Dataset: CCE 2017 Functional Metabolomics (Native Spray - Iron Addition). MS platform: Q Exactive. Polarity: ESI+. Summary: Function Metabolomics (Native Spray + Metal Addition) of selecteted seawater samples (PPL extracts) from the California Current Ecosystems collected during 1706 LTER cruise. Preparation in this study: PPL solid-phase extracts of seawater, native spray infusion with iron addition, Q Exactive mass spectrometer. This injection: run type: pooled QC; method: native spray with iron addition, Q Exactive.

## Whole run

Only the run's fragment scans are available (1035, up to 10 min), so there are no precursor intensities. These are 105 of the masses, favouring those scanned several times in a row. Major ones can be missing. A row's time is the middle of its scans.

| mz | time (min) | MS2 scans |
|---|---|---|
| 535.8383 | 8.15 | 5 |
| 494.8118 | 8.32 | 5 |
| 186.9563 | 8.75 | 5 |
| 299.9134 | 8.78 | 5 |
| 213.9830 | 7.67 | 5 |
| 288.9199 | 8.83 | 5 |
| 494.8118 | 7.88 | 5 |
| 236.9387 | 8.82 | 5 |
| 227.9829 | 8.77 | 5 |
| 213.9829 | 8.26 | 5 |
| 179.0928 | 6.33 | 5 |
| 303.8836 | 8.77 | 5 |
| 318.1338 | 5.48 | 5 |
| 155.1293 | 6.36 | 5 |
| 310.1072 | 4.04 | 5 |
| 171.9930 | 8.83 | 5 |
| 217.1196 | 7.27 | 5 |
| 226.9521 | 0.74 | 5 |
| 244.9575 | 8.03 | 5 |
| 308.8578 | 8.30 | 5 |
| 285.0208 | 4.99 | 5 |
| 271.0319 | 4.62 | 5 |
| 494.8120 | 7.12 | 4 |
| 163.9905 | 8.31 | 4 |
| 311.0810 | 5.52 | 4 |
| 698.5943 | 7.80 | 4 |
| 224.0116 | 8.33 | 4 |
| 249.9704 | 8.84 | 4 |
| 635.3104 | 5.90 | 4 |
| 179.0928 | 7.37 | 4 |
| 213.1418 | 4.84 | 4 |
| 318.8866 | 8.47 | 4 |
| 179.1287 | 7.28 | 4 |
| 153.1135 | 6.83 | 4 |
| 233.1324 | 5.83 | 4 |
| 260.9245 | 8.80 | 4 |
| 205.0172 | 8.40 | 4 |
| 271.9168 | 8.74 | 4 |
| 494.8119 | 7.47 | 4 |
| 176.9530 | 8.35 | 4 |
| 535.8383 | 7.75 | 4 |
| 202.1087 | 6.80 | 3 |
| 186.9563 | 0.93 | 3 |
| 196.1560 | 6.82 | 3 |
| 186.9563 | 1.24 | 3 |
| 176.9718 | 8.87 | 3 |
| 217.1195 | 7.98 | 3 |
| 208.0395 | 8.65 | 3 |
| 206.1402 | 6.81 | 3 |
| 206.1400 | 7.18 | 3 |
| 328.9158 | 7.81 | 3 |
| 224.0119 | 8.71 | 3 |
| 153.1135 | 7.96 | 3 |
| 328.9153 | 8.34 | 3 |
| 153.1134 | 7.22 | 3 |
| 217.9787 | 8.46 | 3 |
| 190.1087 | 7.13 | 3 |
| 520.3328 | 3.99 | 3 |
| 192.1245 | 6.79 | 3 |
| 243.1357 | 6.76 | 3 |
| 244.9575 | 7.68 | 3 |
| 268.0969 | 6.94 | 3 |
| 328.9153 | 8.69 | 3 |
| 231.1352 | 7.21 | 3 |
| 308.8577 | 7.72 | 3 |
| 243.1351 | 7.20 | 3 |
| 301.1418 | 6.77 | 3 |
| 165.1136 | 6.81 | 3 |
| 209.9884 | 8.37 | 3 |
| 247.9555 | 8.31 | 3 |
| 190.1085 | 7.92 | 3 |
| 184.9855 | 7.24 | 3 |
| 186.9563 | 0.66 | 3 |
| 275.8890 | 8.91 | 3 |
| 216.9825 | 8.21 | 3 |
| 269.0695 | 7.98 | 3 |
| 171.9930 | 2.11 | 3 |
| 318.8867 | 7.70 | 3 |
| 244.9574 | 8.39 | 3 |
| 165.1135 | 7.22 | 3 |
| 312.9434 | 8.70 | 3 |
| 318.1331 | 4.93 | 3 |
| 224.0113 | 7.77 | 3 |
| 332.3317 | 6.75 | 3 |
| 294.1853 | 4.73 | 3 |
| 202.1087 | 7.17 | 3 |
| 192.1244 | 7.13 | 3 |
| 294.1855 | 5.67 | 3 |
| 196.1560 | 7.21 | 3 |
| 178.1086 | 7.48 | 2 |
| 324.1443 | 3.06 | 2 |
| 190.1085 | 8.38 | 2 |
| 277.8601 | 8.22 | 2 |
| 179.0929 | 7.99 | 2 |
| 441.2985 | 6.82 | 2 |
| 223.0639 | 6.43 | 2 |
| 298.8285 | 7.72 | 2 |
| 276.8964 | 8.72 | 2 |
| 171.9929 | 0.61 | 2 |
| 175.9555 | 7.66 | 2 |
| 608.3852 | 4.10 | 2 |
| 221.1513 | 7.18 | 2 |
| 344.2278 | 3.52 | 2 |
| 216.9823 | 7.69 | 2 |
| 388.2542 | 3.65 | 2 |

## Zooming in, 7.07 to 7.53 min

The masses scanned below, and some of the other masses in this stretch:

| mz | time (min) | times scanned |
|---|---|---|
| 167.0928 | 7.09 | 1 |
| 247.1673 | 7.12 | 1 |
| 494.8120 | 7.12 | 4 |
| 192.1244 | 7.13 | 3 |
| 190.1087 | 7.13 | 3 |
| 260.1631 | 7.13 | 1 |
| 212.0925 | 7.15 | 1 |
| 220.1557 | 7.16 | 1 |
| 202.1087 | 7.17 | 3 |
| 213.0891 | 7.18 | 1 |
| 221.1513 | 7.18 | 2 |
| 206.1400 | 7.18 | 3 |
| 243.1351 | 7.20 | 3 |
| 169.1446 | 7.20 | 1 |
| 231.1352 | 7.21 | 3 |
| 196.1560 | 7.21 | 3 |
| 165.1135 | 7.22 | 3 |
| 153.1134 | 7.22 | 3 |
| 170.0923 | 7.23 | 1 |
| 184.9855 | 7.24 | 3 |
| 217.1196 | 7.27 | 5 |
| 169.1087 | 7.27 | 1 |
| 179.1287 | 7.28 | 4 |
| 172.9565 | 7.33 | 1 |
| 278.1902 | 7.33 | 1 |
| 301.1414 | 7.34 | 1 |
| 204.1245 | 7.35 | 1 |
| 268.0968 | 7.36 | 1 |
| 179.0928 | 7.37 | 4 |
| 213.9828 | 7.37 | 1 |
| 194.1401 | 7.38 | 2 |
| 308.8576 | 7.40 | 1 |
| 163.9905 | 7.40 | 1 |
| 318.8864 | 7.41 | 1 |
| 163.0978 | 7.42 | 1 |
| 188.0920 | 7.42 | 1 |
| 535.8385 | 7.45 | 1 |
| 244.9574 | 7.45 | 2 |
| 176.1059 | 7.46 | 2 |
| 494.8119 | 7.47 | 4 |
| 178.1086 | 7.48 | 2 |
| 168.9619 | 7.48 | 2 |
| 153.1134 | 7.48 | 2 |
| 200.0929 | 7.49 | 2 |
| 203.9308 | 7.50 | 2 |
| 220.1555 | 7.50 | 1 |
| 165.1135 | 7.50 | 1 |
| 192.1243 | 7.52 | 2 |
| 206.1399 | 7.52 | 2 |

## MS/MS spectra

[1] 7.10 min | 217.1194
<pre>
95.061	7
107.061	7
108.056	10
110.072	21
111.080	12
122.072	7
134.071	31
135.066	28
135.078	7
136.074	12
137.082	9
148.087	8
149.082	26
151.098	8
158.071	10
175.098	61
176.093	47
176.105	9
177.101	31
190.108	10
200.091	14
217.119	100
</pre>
Tentative composition C10H13N6+.
Annotated peaks:
217.119 precursor
190.108 C9H12N5+ loss of HCN
177.101 C8H11N5+•
176.105 C9H12N4+•
176.093 C8H10N5+ loss of C2H3N
175.098 C9H11N4+ loss of CH2N2
158.071 C9H8N3+ loss of CH5N3
151.098 C7H11N4+ loss of C3H2N2
149.082 C7H9N4+ loss of C3H4N2
148.087 C8H10N3+ loss of C2H3N3
137.082 C6H9N4+ loss of C4H4N2
136.074 C6H8N4+•
135.066 C6H7N4+ loss of C4H6N2
134.071 C7H8N3+ loss of C3H5N3
122.072 C6H8N3+ loss of C4H5N3
110.072 C5H8N3+
108.056 C5H6N3+
107.061 C6H7N2+
95.061 C5H7N2+

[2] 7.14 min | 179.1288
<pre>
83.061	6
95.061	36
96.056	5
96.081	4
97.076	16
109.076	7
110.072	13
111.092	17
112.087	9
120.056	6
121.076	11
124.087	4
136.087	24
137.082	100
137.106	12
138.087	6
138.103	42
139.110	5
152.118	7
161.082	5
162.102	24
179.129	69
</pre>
Tentative composition C9H15N4+. A better scan would help confirm this.
Annotated peaks:
179.129 precursor
162.102 C9H12N3+ loss of NH3
152.118 C8H14N3+ loss of HCN
138.103 C7H12N3+ loss of C2H3N
137.082 C6H9N4+ loss of C3H6
136.087 C7H10N3+ loss of C2H5N
124.087 C6H10N3+ loss of C3H5N
121.076 C7H9N2+ loss of C2H6N2
120.056 C6H6N3+ loss of C3H9N
112.087 C5H10N3+ loss of C4H5N
111.092 C6H11N2+ loss of C3H4N2
110.072 C5H8N3+ loss of C4H7N
109.076 C6H9N2+ loss of C3H6N2
97.076 C5H9N2+ loss of C4H6N2
96.081 C6H10N+ loss of C3H5N3
96.056 C4H6N3+ loss of C5H9N
95.061 C5H7N2+ loss of C4H8N2
83.061 C4H7N2+ loss of C5H8N2

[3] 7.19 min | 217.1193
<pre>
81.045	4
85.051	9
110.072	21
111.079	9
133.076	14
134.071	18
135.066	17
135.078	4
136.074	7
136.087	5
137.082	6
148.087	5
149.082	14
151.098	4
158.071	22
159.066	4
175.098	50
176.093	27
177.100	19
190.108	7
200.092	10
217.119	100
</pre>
Tentative composition C10H13N6+.
Annotated peaks:
217.119 precursor
190.108 C9H12N5+ loss of HCN
177.100 C8H11N5+•
176.093 C8H10N5+ loss of C2H3N
175.098 C9H11N4+ loss of CH2N2
159.066 C8H7N4+ loss of C2H6N2
158.071 C9H8N3+ loss of CH5N3
151.098 C7H11N4+ loss of C3H2N2
149.082 C7H9N4+ loss of C3H4N2
148.087 C8H10N3+ loss of C2H3N3
137.082 C6H9N4+ loss of C4H4N2
136.087 C7H10N3+ loss of C3H3N3
136.074 C6H8N4+•
135.066 C6H7N4+ loss of C4H6N2
134.071 C7H8N3+ loss of C3H5N3
133.076 C8H9N2+ loss of C2H4N4
110.072 C5H8N3+
81.045 C4H5N2+

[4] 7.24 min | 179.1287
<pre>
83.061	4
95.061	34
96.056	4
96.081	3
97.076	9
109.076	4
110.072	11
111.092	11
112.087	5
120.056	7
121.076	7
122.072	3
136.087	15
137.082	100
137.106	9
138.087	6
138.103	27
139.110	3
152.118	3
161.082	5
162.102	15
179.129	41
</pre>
Ion formula C9H15N4+; adduct and structure open. A better scan would help confirm this.
Annotated peaks:
179.129 precursor
162.102 C9H12N3+ loss of NH3
138.103 C7H12N3+ loss of C2H3N
137.082 C6H9N4+ loss of C3H6
136.087 C7H10N3+ loss of C2H5N
121.076 C7H9N2+ loss of C2H6N2
120.056 C6H6N3+ loss of C3H9N
112.087 C5H10N3+ loss of C4H5N
111.092 C6H11N2+ loss of C3H4N2
110.072 C5H8N3+ loss of C4H7N
97.076 C5H9N2+ loss of C4H6N2
96.056 C4H6N3+ loss of C5H9N
95.061 C5H7N2+ loss of C4H8N2
83.061 C4H7N2+ loss of C5H8N2

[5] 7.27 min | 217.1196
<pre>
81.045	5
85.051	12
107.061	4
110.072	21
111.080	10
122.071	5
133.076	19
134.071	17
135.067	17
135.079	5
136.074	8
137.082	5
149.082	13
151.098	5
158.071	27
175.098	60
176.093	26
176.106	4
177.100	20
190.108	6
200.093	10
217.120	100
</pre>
Tentative composition C10H13N6+.
Annotated peaks:
217.120 precursor
200.093 C10H10N5+ loss of NH3
177.100 C8H11N5+•
176.093 C8H10N5+ loss of C2H3N
175.098 C9H11N4+ loss of CH2N2
158.071 C9H8N3+ loss of CH5N3
151.098 C7H11N4+ loss of C3H2N2
149.082 C7H9N4+ loss of C3H4N2
137.082 C6H9N4+ loss of C4H4N2
136.074 C6H8N4+•
135.067 C6H7N4+ loss of C4H6N2
134.071 C7H8N3+ loss of C3H5N3
133.076 C8H9N2+ loss of C2H4N4
122.071 C6H8N3+ loss of C4H5N3
110.072 C5H8N3+
107.061 C6H7N2+
81.045 C4H5N2+

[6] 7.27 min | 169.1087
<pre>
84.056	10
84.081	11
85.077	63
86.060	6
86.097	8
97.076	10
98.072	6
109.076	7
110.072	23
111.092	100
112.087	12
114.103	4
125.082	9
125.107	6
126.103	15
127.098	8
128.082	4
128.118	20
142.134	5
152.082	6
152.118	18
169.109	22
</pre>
Ion formula C7H13N4O+; adduct and structure open.
Annotated peaks:
169.109 precursor
152.082 C7H10N3O+ loss of NH3
127.098 C5H11N4+ loss of C2H2O
126.103 C6H12N3+ loss of HNCO
125.082 C5H9N4+ loss of C2H4O
112.087 C5H10N3+ loss of C2H3NO
111.092 C6H11N2+ loss of CH2N2O
110.072 C5H8N3+ loss of C2H5NO
109.076 C6H9N2+ loss of CH4N2O
98.072 C4H8N3+ loss of C3H5NO
97.076 C5H9N2+ loss of C2H4N2O
86.097 C5H12N+ loss of C2HN3O
86.060 C4H8NO+ loss of C3H5N3
85.077 C4H9N2+ loss of C3H4N2O
84.081 C5H10N+ loss of C2H3N3O
84.056 C3H6N3+ loss of C4H7NO

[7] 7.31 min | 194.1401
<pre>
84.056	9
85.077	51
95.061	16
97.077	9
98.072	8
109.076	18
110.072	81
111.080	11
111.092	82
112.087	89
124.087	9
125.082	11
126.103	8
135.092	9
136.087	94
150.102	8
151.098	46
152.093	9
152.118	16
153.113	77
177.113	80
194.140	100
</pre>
Ion formula C9H16N5+; adduct and structure open.
Annotated peaks:
194.140 precursor
153.113 C7H13N4+ loss of C2H3N
152.118 C8H14N3+ loss of CH2N2
152.093 C6H10N5+ loss of C3H6
151.098 C7H11N4+ loss of C2H5N
150.102 C8H12N3+ loss of CH4N2
136.087 C7H10N3+ loss of C2H6N2
135.092 C8H11N2+ loss of CH5N3
126.103 C6H12N3+ loss of C3H4N2
125.082 C5H9N4+ loss of C4H7N
124.087 C6H10N3+ loss of C3H6N2
112.087 C5H10N3+ loss of C4H6N2
111.092 C6H11N2+ loss of C3H5N3
110.072 C5H8N3+ loss of C4H8N2
109.076 C6H9N2+ loss of C3H7N3
98.072 C4H8N3+ loss of C5H8N2
97.077 C5H9N2+ loss of C4H7N3
95.061 C5H7N2+ loss of C4H9N3
85.077 C4H9N2+
84.056 C3H6N3+

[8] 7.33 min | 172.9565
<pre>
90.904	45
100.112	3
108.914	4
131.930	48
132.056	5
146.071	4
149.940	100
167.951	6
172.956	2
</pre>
Reads as inorganic or metal-containing ion.

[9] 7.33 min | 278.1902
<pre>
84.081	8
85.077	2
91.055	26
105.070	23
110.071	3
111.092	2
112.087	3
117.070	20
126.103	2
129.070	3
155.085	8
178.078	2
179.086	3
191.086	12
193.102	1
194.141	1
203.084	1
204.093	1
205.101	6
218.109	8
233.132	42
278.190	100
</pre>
Ion formula C20H24N+; adduct and structure open. Class: Dibenzocycloheptenes.
Annotated peaks:
278.190 precursor
233.132 C18H17+ loss of C2H7N
218.109 C17H14+•
205.101 C16H13+ loss of C4H11N
191.086 C15H11+ loss of C5H13N
179.086 C14H11+ loss of C6H13N
155.085 C12H11+
129.070 C10H9+
117.070 C9H9+
105.070 C8H9+
91.055 C7H7+
84.081 C5H10N+

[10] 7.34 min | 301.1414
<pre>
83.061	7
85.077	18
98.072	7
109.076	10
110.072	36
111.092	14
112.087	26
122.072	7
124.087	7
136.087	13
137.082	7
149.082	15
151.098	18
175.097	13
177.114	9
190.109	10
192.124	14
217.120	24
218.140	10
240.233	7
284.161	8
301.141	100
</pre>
Tentative composition C16H22NaO4+. The call may need more than this one scan.

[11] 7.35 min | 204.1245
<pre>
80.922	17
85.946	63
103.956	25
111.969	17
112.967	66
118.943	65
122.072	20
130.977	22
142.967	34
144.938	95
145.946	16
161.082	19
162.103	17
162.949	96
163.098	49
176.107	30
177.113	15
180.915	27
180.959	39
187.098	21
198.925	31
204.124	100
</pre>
Ion formula C10H14N5+; adduct and structure open. Another ion of the same compound would help confirm this. Much of the strong signal is not assigned to this ion.

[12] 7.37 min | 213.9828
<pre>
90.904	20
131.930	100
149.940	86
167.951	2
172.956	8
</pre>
Reads as inorganic or metal-containing ion.

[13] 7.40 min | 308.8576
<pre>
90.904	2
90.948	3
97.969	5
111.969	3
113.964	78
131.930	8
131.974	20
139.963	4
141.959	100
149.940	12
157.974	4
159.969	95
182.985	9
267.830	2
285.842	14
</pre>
Reads as inorganic or metal-containing ion.

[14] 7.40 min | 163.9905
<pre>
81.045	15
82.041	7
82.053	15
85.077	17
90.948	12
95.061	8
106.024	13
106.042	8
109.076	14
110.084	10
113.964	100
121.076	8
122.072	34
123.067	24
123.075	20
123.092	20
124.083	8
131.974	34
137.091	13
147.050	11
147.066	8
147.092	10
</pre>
No formula scored well. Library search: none.

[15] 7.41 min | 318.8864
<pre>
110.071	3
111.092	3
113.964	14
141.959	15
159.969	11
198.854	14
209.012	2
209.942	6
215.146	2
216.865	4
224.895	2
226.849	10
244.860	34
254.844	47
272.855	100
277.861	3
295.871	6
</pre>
Reads as inorganic or metal-containing ion.

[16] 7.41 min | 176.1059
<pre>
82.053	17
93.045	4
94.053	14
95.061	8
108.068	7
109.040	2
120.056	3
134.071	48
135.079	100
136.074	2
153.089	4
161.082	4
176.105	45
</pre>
Small ions: 134.071 C7H8N3+. No formula scored well. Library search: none.

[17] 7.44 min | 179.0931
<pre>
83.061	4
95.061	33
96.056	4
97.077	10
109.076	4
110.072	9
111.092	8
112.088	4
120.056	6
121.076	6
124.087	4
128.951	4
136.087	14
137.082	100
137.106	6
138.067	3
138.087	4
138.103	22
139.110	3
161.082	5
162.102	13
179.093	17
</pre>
Likely formula C8H10N4O ([M+H]+, ion C8H11N4O+).
Annotated peaks:
179.093 precursor
161.082 C8H9N4+ loss of H2O
137.082 C6H9N4+ loss of C2H2O
136.087 C7H10N3+ loss of HNCO
121.076 C7H9N2+ loss of CH2N2O
120.056 C6H6N3+ loss of C2H5NO
112.088 C5H10N3+ loss of C3HNO
111.092 C6H11N2+ loss of C2N2O
110.072 C5H8N3+ loss of C3H3NO
109.076 C6H9N2+ loss of C2H2N2O
97.077 C5H9N2+ loss of C3H2N2O
96.056 C4H6N3+ loss of C4H5NO
95.061 C5H7N2+ loss of C3H4N2O

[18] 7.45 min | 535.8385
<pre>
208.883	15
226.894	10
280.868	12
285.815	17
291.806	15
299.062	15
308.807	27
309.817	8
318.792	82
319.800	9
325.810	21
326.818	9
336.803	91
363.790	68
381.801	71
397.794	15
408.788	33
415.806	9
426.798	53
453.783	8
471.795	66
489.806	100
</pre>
Reads as inorganic or metal-containing ion.

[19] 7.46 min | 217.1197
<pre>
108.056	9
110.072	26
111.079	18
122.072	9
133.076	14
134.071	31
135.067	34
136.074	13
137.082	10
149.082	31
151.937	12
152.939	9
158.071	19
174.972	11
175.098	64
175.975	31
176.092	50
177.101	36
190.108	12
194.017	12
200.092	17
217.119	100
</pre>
Tentative composition C10H13N6+.
Annotated peaks:
217.119 precursor
190.108 C9H12N5+ loss of HCN
177.101 C8H11N5+•
176.092 C8H10N5+ loss of C2H3N
175.098 C9H11N4+ loss of CH2N2
158.071 C9H8N3+ loss of CH5N3
149.082 C7H9N4+ loss of C3H4N2
137.082 C6H9N4+ loss of C4H4N2
136.074 C6H8N4+•
135.067 C6H7N4+ loss of C4H6N2
134.071 C7H8N3+ loss of C3H5N3
133.076 C8H9N2+ loss of C2H4N4
122.072 C6H8N3+ loss of C4H5N3
110.072 C5H8N3+
108.056 C5H6N3+

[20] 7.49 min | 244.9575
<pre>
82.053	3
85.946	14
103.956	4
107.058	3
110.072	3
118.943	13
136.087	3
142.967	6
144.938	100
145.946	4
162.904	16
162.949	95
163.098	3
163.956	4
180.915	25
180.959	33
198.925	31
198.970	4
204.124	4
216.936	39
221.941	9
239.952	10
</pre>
Reads as inorganic or metal-containing ion.

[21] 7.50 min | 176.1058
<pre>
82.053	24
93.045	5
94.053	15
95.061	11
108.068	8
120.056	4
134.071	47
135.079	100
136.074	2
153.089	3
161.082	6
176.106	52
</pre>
Small ions: 134.071 C7H8N3+. No formula scored well. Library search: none.

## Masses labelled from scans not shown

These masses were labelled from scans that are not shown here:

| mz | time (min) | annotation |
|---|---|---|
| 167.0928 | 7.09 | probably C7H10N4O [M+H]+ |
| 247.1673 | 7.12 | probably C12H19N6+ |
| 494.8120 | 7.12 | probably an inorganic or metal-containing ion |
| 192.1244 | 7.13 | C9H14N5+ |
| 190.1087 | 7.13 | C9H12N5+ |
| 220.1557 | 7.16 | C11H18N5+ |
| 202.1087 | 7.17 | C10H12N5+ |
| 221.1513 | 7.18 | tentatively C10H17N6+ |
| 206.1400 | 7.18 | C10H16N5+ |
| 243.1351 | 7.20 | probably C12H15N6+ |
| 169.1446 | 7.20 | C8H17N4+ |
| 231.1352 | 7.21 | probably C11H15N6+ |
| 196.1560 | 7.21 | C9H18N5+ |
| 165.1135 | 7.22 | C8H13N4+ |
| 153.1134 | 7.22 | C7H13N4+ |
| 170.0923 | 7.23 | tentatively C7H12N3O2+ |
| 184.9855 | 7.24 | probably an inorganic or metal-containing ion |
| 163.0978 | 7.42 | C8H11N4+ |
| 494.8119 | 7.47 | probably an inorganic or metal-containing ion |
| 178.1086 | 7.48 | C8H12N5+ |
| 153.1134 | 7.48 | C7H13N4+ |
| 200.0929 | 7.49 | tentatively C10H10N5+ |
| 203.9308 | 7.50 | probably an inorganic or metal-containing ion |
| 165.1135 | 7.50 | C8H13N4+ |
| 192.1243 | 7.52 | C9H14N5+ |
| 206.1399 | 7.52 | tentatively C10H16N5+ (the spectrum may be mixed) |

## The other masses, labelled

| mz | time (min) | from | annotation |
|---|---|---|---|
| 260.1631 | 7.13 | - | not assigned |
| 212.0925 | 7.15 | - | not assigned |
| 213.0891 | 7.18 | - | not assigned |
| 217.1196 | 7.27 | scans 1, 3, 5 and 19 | tentatively C10H13N6+ |
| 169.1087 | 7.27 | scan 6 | C7H13N4O+ |
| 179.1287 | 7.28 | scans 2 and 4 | tentatively C9H15N4+ |
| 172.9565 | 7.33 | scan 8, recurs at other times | probably an inorganic or metal-containing ion (perhaps background, or a peak's tail) |
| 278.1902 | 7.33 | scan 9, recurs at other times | C20H24N+ (perhaps background, or a peak's tail) |
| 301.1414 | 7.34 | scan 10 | tentatively C16H22NaO4+ |
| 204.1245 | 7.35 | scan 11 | probably C10H14N5+ (the spectrum may be mixed) |
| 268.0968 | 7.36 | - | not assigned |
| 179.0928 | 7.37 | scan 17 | probably C8H10N4O [M+H]+ |
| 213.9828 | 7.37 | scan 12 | probably an inorganic or metal-containing ion |
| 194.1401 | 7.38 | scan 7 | C9H16N5+ |
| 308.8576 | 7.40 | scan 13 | probably an inorganic or metal-containing ion |
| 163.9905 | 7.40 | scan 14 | not assigned |
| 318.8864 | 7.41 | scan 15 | probably an inorganic or metal-containing ion |
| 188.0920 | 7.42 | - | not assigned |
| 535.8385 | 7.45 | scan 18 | probably an inorganic or metal-containing ion |
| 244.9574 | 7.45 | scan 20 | probably an inorganic or metal-containing ion |
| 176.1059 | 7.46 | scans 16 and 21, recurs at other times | not assigned (perhaps background, or a peak's tail) |
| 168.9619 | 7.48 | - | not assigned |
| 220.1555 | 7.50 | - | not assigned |